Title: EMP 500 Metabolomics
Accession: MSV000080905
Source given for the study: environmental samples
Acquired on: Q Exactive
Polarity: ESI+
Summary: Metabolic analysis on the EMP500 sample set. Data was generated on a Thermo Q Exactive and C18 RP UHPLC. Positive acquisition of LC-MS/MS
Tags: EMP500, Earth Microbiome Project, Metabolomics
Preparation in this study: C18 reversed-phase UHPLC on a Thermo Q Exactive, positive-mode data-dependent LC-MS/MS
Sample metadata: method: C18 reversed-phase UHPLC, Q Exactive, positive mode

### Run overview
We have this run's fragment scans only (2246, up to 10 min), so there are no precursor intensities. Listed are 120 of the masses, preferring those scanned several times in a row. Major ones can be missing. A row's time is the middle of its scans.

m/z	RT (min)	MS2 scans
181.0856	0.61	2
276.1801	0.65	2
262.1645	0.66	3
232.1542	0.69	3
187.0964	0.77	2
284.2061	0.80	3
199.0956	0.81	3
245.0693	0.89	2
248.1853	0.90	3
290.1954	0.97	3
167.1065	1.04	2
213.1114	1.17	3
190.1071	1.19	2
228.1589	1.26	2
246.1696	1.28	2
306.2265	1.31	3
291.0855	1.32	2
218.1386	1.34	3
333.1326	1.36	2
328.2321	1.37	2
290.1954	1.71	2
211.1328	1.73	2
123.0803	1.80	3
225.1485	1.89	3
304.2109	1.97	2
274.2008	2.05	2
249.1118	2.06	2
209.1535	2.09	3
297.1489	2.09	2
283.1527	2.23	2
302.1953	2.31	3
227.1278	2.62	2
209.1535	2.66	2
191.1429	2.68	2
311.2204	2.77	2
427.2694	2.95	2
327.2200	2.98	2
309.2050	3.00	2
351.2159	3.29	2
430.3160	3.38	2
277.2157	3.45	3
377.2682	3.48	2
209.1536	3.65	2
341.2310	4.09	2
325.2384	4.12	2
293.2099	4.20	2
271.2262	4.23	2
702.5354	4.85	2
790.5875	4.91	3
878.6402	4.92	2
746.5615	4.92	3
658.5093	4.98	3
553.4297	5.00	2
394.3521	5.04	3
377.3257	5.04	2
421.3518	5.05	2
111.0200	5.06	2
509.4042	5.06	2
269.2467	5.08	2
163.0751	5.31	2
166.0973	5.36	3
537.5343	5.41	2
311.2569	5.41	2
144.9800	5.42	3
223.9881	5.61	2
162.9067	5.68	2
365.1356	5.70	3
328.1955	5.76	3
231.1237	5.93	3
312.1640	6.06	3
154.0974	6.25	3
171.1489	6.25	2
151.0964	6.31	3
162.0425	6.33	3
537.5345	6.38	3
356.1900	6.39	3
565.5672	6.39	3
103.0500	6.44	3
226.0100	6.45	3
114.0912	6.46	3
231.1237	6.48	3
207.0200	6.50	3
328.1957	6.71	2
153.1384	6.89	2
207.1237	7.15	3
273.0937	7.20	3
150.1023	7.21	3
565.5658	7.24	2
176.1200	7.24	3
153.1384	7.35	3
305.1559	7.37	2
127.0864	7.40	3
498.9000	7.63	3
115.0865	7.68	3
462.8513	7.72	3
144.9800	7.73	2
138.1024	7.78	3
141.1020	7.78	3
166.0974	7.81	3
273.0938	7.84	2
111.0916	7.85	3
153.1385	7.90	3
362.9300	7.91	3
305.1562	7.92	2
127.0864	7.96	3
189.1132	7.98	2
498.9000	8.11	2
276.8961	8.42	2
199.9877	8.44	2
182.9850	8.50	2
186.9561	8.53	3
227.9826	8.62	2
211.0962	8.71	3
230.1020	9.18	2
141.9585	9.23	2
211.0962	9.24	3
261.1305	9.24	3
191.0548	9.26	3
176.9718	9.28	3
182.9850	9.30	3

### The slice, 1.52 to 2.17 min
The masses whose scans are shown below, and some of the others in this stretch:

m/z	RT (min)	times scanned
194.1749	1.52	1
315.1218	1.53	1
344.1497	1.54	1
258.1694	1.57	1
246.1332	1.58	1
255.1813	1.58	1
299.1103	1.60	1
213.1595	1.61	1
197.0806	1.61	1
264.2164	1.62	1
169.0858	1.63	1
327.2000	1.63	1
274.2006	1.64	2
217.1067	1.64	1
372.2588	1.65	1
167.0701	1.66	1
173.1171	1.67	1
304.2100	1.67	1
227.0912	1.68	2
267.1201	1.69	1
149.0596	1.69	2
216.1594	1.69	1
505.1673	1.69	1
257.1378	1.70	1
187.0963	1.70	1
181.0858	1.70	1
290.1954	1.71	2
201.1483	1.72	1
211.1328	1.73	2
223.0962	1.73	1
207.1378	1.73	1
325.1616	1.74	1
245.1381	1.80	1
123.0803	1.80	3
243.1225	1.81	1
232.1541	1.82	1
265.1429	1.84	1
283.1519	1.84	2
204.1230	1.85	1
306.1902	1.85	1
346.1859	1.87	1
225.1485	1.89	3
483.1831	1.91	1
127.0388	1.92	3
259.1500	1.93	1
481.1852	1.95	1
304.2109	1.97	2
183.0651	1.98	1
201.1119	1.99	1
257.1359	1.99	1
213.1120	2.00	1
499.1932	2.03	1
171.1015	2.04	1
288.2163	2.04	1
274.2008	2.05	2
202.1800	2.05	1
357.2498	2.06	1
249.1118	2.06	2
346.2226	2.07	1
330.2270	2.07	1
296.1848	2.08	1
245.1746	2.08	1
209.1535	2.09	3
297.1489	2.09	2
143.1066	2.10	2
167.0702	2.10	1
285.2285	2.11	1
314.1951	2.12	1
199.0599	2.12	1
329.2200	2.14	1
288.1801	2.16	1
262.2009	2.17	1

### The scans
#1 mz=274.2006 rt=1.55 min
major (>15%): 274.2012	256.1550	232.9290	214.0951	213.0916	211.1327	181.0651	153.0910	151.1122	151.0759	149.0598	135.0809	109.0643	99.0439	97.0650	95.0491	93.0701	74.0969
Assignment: Tentative composition C14H28NO4+. (p = 0.57).
Annotated peaks:
- 274.2012: precursor
- 211.1327: C12H19O3+
- 149.0598: C9H9O2+
- 135.0809: C9H11O+
- 109.0643: C7H9O+
- 99.0439: C5H7O2+ loss of C9H21NO2
- 97.0650: C6H9O+ loss of C8H19NO3
- 95.0491: C6H7O+
- 93.0701: C7H9+
- 74.0969: C4H12N+

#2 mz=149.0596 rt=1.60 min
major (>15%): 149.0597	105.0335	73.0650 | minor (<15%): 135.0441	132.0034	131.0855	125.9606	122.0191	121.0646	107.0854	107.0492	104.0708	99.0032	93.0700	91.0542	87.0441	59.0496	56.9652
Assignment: Likely formula C9H8O2 ([M+H]+, ion C9H9O2+).

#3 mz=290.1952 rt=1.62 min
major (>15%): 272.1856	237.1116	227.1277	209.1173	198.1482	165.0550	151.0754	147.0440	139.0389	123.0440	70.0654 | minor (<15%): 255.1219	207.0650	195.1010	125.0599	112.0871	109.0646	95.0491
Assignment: Tentative composition C14H28NO5+. This scan alone may not settle the call. (p = 0.84).
Annotated peaks:
- 272.1856: C14H26NO4+ loss of H2O
- 227.1277: C12H19O4+
- 209.1173: C12H17O3+
- 198.1482: C11H20NO2+ loss of C3H8O3
- 195.1010: C11H15O3+
- 151.0754: C9H11O2+
- 147.0440: C9H7O2+
- 139.0389: C7H7O3+
- 125.0599: C7H9O2+
- 123.0440: C7H7O2+
- 109.0646: C7H9O+
- 95.0491: C6H7O+

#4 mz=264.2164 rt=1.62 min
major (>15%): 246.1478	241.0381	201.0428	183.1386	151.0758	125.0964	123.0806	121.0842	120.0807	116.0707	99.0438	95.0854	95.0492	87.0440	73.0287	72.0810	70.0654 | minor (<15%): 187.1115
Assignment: Tentative composition C13H30NO4+. This scan alone may not settle the call. (p = 0.72).
Annotated peaks:
- 183.1386: C11H19O2+
- 125.0964: C8H13O+
- 123.0806: C8H11O+
- 99.0438: C5H7O2+
- 95.0854: C7H11+
- 95.0492: C6H7O+
- 87.0440: C4H7O2+
- 73.0287: C3H5O2+

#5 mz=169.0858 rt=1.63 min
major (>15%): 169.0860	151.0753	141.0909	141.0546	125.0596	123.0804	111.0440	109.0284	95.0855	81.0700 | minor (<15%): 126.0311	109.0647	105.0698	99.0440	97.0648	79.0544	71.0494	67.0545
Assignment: Ion formula C9H13O3+; adduct and structure open. (p = 1.00).
Annotated peaks:
- 169.0860: precursor
- 151.0753: C9H11O2+ loss of H2O
- 141.0909: C8H13O2+ loss of CO
- 141.0546: C7H9O3+ loss of C2H4
- 125.0596: C7H9O2+ loss of C2H4O
- 123.0804: C8H11O+ loss of CH2O2
- 111.0440: C6H7O2+ loss of C3H6O
- 109.0647: C7H9O+ loss of C2H4O2
- 109.0284: C6H5O2+ loss of C3H8O
- 105.0698: C8H9+ loss of CH2O2 + H2O
- 99.0440: C5H7O2+ loss of C4H6O
- 97.0648: C6H9O+ loss of C3H4O2
- 95.0855: C7H11+ loss of C2H2O3
- 81.0700: C6H9+ loss of C3H4O3
- 79.0544: C6H7+ loss of C3H6O3
- 71.0494: C4H7O+ loss of C5H6O2
- 67.0545: C5H7+ loss of C4H6O3

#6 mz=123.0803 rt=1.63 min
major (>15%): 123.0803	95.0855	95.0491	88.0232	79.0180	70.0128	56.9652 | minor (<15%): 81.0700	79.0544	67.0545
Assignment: Likely formula C8H10O ([M+H]+, ion C8H11O+). (p = 0.96).
Annotated peaks:
- 123.0803: precursor
- 95.0855: C7H11+ loss of CO
- 95.0491: C6H7O+ loss of C2H4
- 81.0700: C6H9+ loss of C2H2O
- 79.0544: C6H7+ loss of C2H4O
- 79.0180: C5H3O+ loss of C3H8
- 67.0545: C5H7+ loss of C3H4O

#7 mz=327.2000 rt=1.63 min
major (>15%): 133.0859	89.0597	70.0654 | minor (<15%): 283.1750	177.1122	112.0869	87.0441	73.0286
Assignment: Fragments with one fitting formula: 89.0597 C4H9O2+, 87.0441 C4H7O2+, 73.0286 C3H5O2+, 70.0654 C4H8N+. Often a marker: 89.0597 (polyethylene glycol unit), 70.0654 (proline immonium); isomers are possible.

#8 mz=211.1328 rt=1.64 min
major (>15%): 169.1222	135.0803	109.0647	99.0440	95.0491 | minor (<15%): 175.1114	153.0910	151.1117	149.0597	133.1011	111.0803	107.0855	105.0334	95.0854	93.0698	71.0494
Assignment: Ion formula C12H19O3+; adduct and structure open. (p = 1.00).
Annotated peaks:
- 175.1114: C12H15O+ loss of 2 H2O
- 169.1222: C10H17O2+ loss of C2H2O
- 153.0910: C9H13O2+ loss of C3H6O
- 151.1117: C10H15O+ loss of C2H4O2
- 149.0597: C9H9O2+
- 135.0803: C9H11O+ loss of C3H8O2
- 133.1011: C10H13+ loss of C2H6O3
- 111.0803: C7H11O+ loss of C5H8O2
- 109.0647: C7H9O+ loss of C5H10O2
- 107.0855: C8H11+ loss of C4H8O3
- 105.0334: C7H5O+
- 99.0440: C5H7O2+ loss of C7H12O
- 95.0854: C7H11+ loss of C5H8O3
- 95.0491: C6H7O+ loss of C6H12O2
- 93.0698: C7H9+ loss of C5H10O3
- 71.0494: C4H7O+ loss of C8H12O2

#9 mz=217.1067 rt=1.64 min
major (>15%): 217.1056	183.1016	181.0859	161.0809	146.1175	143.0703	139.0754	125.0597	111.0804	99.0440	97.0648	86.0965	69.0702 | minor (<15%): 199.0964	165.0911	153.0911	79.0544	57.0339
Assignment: Mass differences fit H2O to 199.0964, 2 H2O to 181.0859, CH2O2 + H2O to 153.0911. Fragments with one fitting formula: 86.0965 C5H12N+, 79.0544 C6H7+, 69.0702 C5H9+, 57.0339 C3H5O+. Often a marker: 86.0965 (leucine or isoleucine immonium); isomers are possible.

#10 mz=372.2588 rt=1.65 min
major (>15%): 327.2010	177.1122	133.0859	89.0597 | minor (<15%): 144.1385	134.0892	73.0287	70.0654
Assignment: Likely formula C16H34O8 ([M+NH4]+, ion C16H38NO8+). (p = 0.86).
Annotated peaks:
- 327.2010: C14H31O8+ loss of C2H7N
- 177.1122: C8H17O4+
- 133.0859: C6H13O3+
- 89.0597: C4H9O2+
- 73.0287: C3H5O2+

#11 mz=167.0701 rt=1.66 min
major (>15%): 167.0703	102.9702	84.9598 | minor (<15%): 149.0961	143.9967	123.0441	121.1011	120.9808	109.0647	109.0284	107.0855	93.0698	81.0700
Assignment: Likely formula C9H10O3 ([M+H]+, ion C9H11O3+). Much of the strong signal is not assigned to this ion.

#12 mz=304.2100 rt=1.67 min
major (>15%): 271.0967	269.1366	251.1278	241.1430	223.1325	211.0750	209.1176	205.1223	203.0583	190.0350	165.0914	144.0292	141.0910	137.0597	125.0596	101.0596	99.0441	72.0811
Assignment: Fragments with one fitting formula: 72.0811 C4H10N+.

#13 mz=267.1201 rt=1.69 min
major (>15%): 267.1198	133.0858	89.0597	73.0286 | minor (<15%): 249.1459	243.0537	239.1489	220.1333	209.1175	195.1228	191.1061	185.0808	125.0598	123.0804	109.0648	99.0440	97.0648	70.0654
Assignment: Fragments with one fitting formula: 89.0597 C4H9O2+, 73.0286 C3H5O2+, 70.0654 C4H8N+. Often a marker: 89.0597 (polyethylene glycol unit), 70.0654 (proline immonium); isomers are possible.

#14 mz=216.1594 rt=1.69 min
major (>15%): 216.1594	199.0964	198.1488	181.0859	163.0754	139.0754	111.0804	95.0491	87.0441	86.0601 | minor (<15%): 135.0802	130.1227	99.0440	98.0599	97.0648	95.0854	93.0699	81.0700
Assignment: Likely formula C11H21NO3 ([M+H]+, ion C11H22NO3+). (p = 0.92).
Annotated peaks:
- 216.1594: precursor
- 198.1488: C11H20NO2+ loss of H2O
- 139.0754: C8H11O2+
- 135.0802: C9H11O+
- 130.1227: C7H16NO+ loss of C4H6O2
- 111.0804: C7H11O+ loss of C4H11NO2
- 99.0440: C5H7O2+ loss of C6H15NO
- 98.0599: C5H8NO+ loss of C6H14O2
- 97.0648: C6H9O+ loss of C5H13NO2
- 95.0854: C7H11+ loss of C4H11NO3
- 95.0491: C6H7O+
- 93.0699: C7H9+
- 87.0441: C4H7O2+ loss of C7H15NO
- 86.0601: C4H8NO+ loss of C7H14O2
- 81.0700: C6H9+ loss of C5H13NO3

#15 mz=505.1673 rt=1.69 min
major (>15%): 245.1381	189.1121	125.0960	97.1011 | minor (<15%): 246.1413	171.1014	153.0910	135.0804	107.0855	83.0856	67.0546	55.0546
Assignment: Tentatively the lipid LPI 9:1;O2 (C18H33O14P, [M+H]+). (p = 0.66).
Annotated peaks:
- 245.1381: C12H21O5+
- 189.1121: C9H17O4+
- 171.1014: C9H15O3+
- 153.0910: C9H13O2+
- 135.0804: C9H11O+
- 125.0960: C8H13O+
- 107.0855: C8H11+
- 97.1011: C7H13+
- 83.0856: C6H11+
- 67.0546: C5H7+
- 55.0546: C4H7+

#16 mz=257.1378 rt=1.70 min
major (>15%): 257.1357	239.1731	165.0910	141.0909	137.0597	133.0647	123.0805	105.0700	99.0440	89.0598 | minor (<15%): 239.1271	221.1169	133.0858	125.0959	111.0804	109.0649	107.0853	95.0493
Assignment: Likely formula C13H20O5 ([M+H]+, ion C13H21O5+). (p = 0.81).
Annotated peaks:
- 257.1357: precursor
- 239.1271: C13H19O4+ loss of H2O
- 221.1169: C13H17O3+ loss of 2 H2O
- 165.0910: C10H13O2+ loss of C3H8O3
- 141.0909: C8H13O2+ loss of C5H8O3
- 137.0597: C8H9O2+ loss of C5H12O3
- 133.0858: C6H13O3+ loss of C7H8O2
- 133.0647: C9H9O+
- 125.0959: C8H13O+ loss of C5H8O4
- 123.0805: C8H11O+ loss of C5H10O4
- 111.0804: C7H11O+ loss of C6H10O4
- 109.0649: C7H9O+ loss of C6H12O4
- 107.0853: C8H11+ loss of C5H10O5
- 105.0700: C8H9+ loss of C5H12O5
- 99.0440: C5H7O2+ loss of C8H14O3
- 95.0493: C6H7O+ loss of C7H14O4
- 89.0598: C4H9O2+ loss of C9H12O3

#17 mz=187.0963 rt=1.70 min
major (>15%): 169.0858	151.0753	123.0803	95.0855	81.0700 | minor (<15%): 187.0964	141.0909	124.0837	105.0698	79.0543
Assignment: Ion formula C9H15O4+; adduct and structure open. (p = 1.00).
Annotated peaks:
- 187.0964: precursor
- 169.0858: C9H13O3+ loss of H2O
- 151.0753: C9H11O2+ loss of 2 H2O
- 141.0909: C8H13O2+ loss of CH2O2
- 123.0803: C8H11O+ loss of CH2O2 + H2O
- 105.0698: C8H9+
- 95.0855: C7H11+ loss of C2H4O4
- 81.0700: C6H9+ loss of C3H6O4
- 79.0543: C6H7+ loss of C3H8O4

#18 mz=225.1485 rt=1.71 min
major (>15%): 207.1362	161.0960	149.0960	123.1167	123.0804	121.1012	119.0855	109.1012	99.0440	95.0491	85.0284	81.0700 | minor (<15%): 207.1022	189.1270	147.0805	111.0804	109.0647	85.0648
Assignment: Ion formula C13H21O3+; adduct and structure open. (p = 1.00).
Annotated peaks:
- 189.1270: C13H17O+ loss of 2 H2O
- 161.0960: C11H13O+
- 149.0960: C10H13O+ loss of C3H8O2
- 147.0805: C10H11O+
- 123.1167: C9H15+ loss of C4H6O3
- 123.0804: C8H11O+ loss of C5H10O2
- 121.1012: C9H13+ loss of C4H8O3
- 119.0855: C9H11+ loss of C4H10O3
- 111.0804: C7H11O+ loss of C6H10O2
- 109.1012: C8H13+ loss of C5H8O3
- 109.0647: C7H9O+ loss of C6H12O2
- 99.0440: C5H7O2+ loss of C8H14O
- 95.0491: C6H7O+ loss of C7H14O2
- 85.0648: C5H9O+ loss of C8H12O2
- 85.0284: C4H5O2+ loss of C9H16O
- 81.0700: C6H9+ loss of C7H12O3

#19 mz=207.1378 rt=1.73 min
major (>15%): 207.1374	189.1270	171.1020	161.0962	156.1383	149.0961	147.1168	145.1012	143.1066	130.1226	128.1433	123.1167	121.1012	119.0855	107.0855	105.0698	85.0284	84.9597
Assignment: Likely formula C13H18O2 ([M+H]+, ion C13H19O2+). (p = 0.84).
Annotated peaks:
- 207.1374: precursor
- 189.1270: C13H17O+ loss of H2O
- 161.0962: C11H13O+ loss of C2H6O
- 149.0961: C10H13O+ loss of C3H6O
- 147.1168: C11H15+ loss of C2H4O2
- 145.1012: C11H13+ loss of C2H6O2
- 143.1066: C8H15O2+ loss of C5H4
- 123.1167: C9H15+ loss of C4H4O2
- 121.1012: C9H13+ loss of C4H6O2
- 119.0855: C9H11+ loss of C4H8O2
- 107.0855: C8H11+ loss of C5H8O2
- 105.0698: C8H9+ loss of C5H10O2
- 85.0284: C4H5O2+ loss of C9H14

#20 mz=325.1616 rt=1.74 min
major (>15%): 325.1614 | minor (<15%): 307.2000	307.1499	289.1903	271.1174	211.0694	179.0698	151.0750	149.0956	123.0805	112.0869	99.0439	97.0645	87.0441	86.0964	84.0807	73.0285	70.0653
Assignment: Fragments with one fitting formula: 87.0441 C4H7O2+, 86.0964 C5H12N+, 84.0807 C5H10N+, 73.0285 C3H5O2+, 70.0653 C4H8N+. Often a marker: 70.0653 (proline immonium); isomers are possible.

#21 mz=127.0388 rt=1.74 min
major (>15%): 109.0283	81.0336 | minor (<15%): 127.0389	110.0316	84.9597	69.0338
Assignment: Ion formula C6H7O3+; adduct and structure open. (p = 1.00).
Annotated peaks:
- 127.0389: precursor
- 109.0283: C6H5O2+ loss of H2O
- 81.0336: C5H5O+ loss of CH2O2
- 69.0338: C4H5O+ loss of C2H2O2

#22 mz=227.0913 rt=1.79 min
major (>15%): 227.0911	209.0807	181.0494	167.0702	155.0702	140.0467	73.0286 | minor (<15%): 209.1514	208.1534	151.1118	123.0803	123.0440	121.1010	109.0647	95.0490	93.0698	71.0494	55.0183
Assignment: Likely formula C11H14O5 ([M+H]+, ion C11H15O5+). (p = 0.98). Class: Organooxygen compounds.
Annotated peaks:
- 227.0911: precursor
- 209.0807: C11H13O4+ loss of H2O
- 181.0494: C9H9O4+ loss of C2H6O
- 167.0702: C9H11O3+ loss of C2H4O2
- 155.0702: C8H11O3+ loss of C3H4O2
- 140.0467: C7H8O3+•
- 123.0803: C8H11O+ loss of C3H4O4
- 123.0440: C7H7O2+ loss of C4H8O3
- 121.1010: C9H13+ loss of C2H2O5
- 109.0647: C7H9O+ loss of C4H6O4
- 95.0490: C6H7O+ loss of C5H8O4
- 93.0698: C7H9+ loss of C4H6O5
- 73.0286: C3H5O2+ loss of C8H10O3
- 71.0494: C4H7O+ loss of C7H8O4
- 55.0183: C3H3O+ loss of C8H12O4
Chance of each structure for C11H14O5 [M+H]+:
- COc1cc(C(=O)CCO)cc(OC)c1O, p=44%
- COc1cc(C(=O)CCO)cc(CO)c1O, p=3%
- not listed, p=53%

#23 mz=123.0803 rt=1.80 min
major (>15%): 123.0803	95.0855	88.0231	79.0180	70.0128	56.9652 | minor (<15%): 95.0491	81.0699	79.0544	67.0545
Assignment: Likely formula C8H10O ([M+H]+, ion C8H11O+). (p = 0.98).
Annotated peaks:
- 123.0803: precursor
- 95.0855: C7H11+ loss of CO
- 95.0491: C6H7O+ loss of C2H4
- 81.0699: C6H9+ loss of C2H2O
- 79.0544: C6H7+ loss of C2H4O
- 79.0180: C5H3O+ loss of C3H8
- 67.0545: C5H7+ loss of C3H4O

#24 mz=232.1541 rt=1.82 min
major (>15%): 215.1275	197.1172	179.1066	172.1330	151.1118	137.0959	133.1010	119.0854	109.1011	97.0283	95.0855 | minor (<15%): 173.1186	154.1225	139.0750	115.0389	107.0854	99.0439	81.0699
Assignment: Ion formula C11H22NO4+; adduct and structure open. (p = 1.00).
Annotated peaks:
- 215.1275: C11H19O4+ loss of NH3
- 197.1172: C11H17O3+ loss of H2O + NH3
- 179.1066: C11H15O2+ loss of 2 H2O + NH3
- 172.1330: C9H18NO2+ loss of C2H4O2
- 154.1225: C9H16NO+ loss of C2H6O3
- 151.1118: C10H15O+
- 139.0750: C8H11O2+
- 137.0959: C9H13O+
- 133.1010: C10H13+
- 119.0854: C9H11+
- 115.0389: C5H7O3+ loss of C6H15NO
- 109.1011: C8H13+ loss of C3H9NO4
- 107.0854: C8H11+
- 99.0439: C5H7O2+ loss of C6H15NO2
- 97.0283: C5H5O2+
- 95.0855: C7H11+ loss of C4H11NO4
- 81.0699: C6H9+ loss of C5H13NO4

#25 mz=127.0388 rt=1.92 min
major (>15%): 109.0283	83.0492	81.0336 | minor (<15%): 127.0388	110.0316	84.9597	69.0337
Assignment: Ion formula C6H7O3+; adduct and structure open. (p = 1.00).
Annotated peaks:
- 127.0388: precursor
- 109.0283: C6H5O2+ loss of H2O
- 83.0492: C5H7O+ loss of CO2
- 81.0336: C5H5O+ loss of CH2O2
- 69.0337: C4H5O+ loss of C2H2O2

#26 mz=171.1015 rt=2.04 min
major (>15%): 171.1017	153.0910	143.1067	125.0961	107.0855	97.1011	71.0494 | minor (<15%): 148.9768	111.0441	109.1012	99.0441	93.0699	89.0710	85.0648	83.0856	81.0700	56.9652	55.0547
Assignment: Ion formula C9H15O3+; adduct and structure open. (p = 1.00).
Annotated peaks:
- 171.1017: precursor
- 153.0910: C9H13O2+ loss of H2O
- 143.1067: C8H15O2+ loss of CO
- 125.0961: C8H13O+ loss of CH2O2
- 111.0441: C6H7O2+ loss of C3H8O
- 109.1012: C8H13+ loss of CH2O3
- 107.0855: C8H11+ loss of CH2O2 + H2O
- 99.0441: C5H7O2+ loss of C4H8O
- 97.1011: C7H13+ loss of C2H2O3
- 93.0699: C7H9+ loss of C2H6O3
- 85.0648: C5H9O+ loss of C4H6O2
- 83.0856: C6H11+ loss of C3H4O3
- 81.0700: C6H9+ loss of C3H6O3
- 71.0494: C4H7O+ loss of C5H8O2
- 55.0547: C4H7+ loss of C5H8O3

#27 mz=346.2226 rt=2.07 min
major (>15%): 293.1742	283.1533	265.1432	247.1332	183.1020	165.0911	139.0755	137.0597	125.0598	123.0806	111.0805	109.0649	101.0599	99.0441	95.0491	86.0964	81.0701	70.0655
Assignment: Ion formula C17H32NO6+; adduct and structure open. (p = 0.93).
Annotated peaks:
- 293.1742: C17H25O4+ loss of 2 H2O + NH3
- 283.1533: C15H23O5+
- 265.1432: C15H21O4+
- 247.1332: C15H19O3+
- 183.1020: C10H15O3+ loss of C7H17NO3
- 165.0911: C10H13O2+
- 139.0755: C8H11O2+
- 137.0597: C8H9O2+
- 125.0598: C7H9O2+
- 123.0806: C8H11O+
- 111.0805: C7H11O+
- 109.0649: C7H9O+
- 101.0599: C5H9O2+
- 99.0441: C5H7O2+
- 95.0491: C6H7O+
- 81.0701: C6H9+

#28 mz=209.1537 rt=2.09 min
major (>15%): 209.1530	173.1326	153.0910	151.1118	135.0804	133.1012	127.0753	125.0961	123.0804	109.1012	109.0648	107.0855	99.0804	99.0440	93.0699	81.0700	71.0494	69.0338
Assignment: Ion formula C13H21O2+; adduct and structure open. (p = 1.00).
Annotated peaks:
- 209.1530: precursor
- 173.1326: C13H17+ loss of 2 H2O
- 153.0910: C9H13O2+ loss of C4H8
- 151.1118: C10H15O+ loss of C3H6O
- 135.0804: C9H11O+ loss of C4H10O
- 133.1012: C10H13+ loss of C3H8O2
- 127.0753: C7H11O2+ loss of C6H10
- 125.0961: C8H13O+ loss of C5H8O
- 123.0804: C8H11O+ loss of C5H10O
- 109.1012: C8H13+ loss of C5H8O2
- 109.0648: C7H9O+ loss of C6H12O
- 107.0855: C8H11+ loss of C5H10O2
- 99.0804: C6H11O+ loss of C7H10O
- 99.0440: C5H7O2+ loss of C8H14
- 93.0699: C7H9+ loss of C6H12O2
- 81.0700: C6H9+ loss of C7H12O2
- 71.0494: C4H7O+ loss of C9H14O
- 69.0338: C4H5O+ loss of C9H16O

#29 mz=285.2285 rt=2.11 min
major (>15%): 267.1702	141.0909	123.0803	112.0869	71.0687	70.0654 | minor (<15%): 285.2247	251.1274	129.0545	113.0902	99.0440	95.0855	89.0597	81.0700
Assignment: Tentative composition C14H29N4O2+. This scan alone may not settle the call. (p = 0.73).
Annotated peaks:
- 141.0909: C8H13O2+ loss of C6H16N4
- 123.0803: C8H11O+ loss of C6H18N4O
- 112.0869: C5H10N3+ loss of C9H19NO2
- 99.0440: C5H7O2+ loss of C9H22N4
- 95.0855: C7H11+ loss of C7H18N4O2
- 81.0700: C6H9+
- 70.0654: C4H8N+

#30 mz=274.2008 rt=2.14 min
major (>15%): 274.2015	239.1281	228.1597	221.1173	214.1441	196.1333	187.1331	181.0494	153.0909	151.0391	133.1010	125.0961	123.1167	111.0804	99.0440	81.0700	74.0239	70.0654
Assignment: Tentative composition C14H28NO4+. (p = 0.63).
Annotated peaks:
- 274.2015: precursor
- 228.1597: C12H22NO3+ loss of C2H6O
- 214.1441: C11H20NO3+ loss of C3H8O
- 196.1333: C11H18NO2+
- 187.1331: C10H19O3+ loss of C4H9NO
- 133.1010: C10H13+
- 125.0961: C8H13O+ loss of C6H15NO3
- 123.1167: C9H15+ loss of C5H13NO4
- 111.0804: C7H11O+ loss of C7H17NO3
- 99.0440: C5H7O2+ loss of C9H21NO2
- 81.0700: C6H9+ loss of C8H19NO4
- 74.0239: C2H4NO2+
- 70.0654: C4H8N+

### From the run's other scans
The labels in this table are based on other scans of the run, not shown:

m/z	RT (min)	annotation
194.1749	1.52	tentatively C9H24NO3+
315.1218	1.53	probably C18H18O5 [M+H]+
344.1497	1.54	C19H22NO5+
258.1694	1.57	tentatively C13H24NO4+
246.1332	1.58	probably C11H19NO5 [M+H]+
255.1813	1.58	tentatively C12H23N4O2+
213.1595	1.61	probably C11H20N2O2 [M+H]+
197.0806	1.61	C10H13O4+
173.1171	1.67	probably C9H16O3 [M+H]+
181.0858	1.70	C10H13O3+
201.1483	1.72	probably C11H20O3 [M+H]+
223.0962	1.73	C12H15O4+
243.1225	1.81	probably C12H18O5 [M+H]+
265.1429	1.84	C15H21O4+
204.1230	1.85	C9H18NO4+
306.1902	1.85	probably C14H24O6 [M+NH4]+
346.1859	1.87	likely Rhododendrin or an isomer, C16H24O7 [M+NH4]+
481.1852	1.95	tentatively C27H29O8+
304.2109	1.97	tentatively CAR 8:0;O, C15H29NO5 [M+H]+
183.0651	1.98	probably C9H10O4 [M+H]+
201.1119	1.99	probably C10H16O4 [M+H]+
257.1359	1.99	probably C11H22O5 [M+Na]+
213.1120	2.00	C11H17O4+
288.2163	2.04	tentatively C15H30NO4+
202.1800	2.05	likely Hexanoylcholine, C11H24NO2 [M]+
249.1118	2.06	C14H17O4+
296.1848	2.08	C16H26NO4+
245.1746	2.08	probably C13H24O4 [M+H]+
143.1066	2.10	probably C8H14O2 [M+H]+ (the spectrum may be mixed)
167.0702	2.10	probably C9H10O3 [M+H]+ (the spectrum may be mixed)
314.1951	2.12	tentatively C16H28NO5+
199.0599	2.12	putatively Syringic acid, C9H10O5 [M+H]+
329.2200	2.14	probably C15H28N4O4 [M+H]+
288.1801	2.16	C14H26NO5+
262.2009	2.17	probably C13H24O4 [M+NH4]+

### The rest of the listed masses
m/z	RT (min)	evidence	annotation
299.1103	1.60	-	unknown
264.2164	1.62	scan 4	tentatively C13H30NO4+
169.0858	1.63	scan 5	C9H13O3+
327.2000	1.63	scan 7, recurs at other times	unknown (perhaps background, or a peak's tail)
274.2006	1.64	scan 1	tentatively C14H28NO4+
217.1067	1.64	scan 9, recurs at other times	unknown (perhaps background, or a peak's tail)
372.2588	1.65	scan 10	probably C16H34O8 [M+NH4]+
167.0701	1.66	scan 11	probably C9H10O3 [M+H]+ (the spectrum may be mixed)
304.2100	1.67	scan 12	unknown
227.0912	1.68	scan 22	probably C11H14O5 [M+H]+
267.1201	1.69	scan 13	unknown
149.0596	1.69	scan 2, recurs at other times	probably C9H8O2 [M+H]+ (perhaps background, or a peak's tail)
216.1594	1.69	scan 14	probably C11H21NO3 [M+H]+
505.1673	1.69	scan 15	tentatively LPI 9:1;O2, C18H33O14P [M+H]+
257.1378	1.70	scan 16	probably C13H20O5 [M+H]+
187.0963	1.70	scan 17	C9H15O4+
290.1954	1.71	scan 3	tentatively C14H28NO5+
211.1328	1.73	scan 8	C12H19O3+
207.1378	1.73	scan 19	probably C13H18O2 [M+H]+
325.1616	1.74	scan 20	unknown
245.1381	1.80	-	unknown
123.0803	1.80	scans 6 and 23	probably C8H10O [M+H]+
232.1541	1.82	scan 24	C11H22NO4+
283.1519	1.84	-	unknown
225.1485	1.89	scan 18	C13H21O3+
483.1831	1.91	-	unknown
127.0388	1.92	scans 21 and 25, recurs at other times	C6H7O3+ (perhaps background, or a peak's tail)
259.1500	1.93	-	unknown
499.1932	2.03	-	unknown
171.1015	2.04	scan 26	C9H15O3+
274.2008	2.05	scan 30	tentatively C14H28NO4+
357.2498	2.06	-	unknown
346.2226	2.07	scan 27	C17H32NO6+
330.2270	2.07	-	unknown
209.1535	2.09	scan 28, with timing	probably [M+H-2H2O]+ of the molecule that gives 245.1746 (C13H24O4)
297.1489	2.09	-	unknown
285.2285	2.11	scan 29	tentatively C14H29N4O2+

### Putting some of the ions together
- At 2.08 min, 2 masses probably come from one molecule, C13H24O4: 245.1746 [M+H]+ and 209.1535 [M+H-2H2O]+.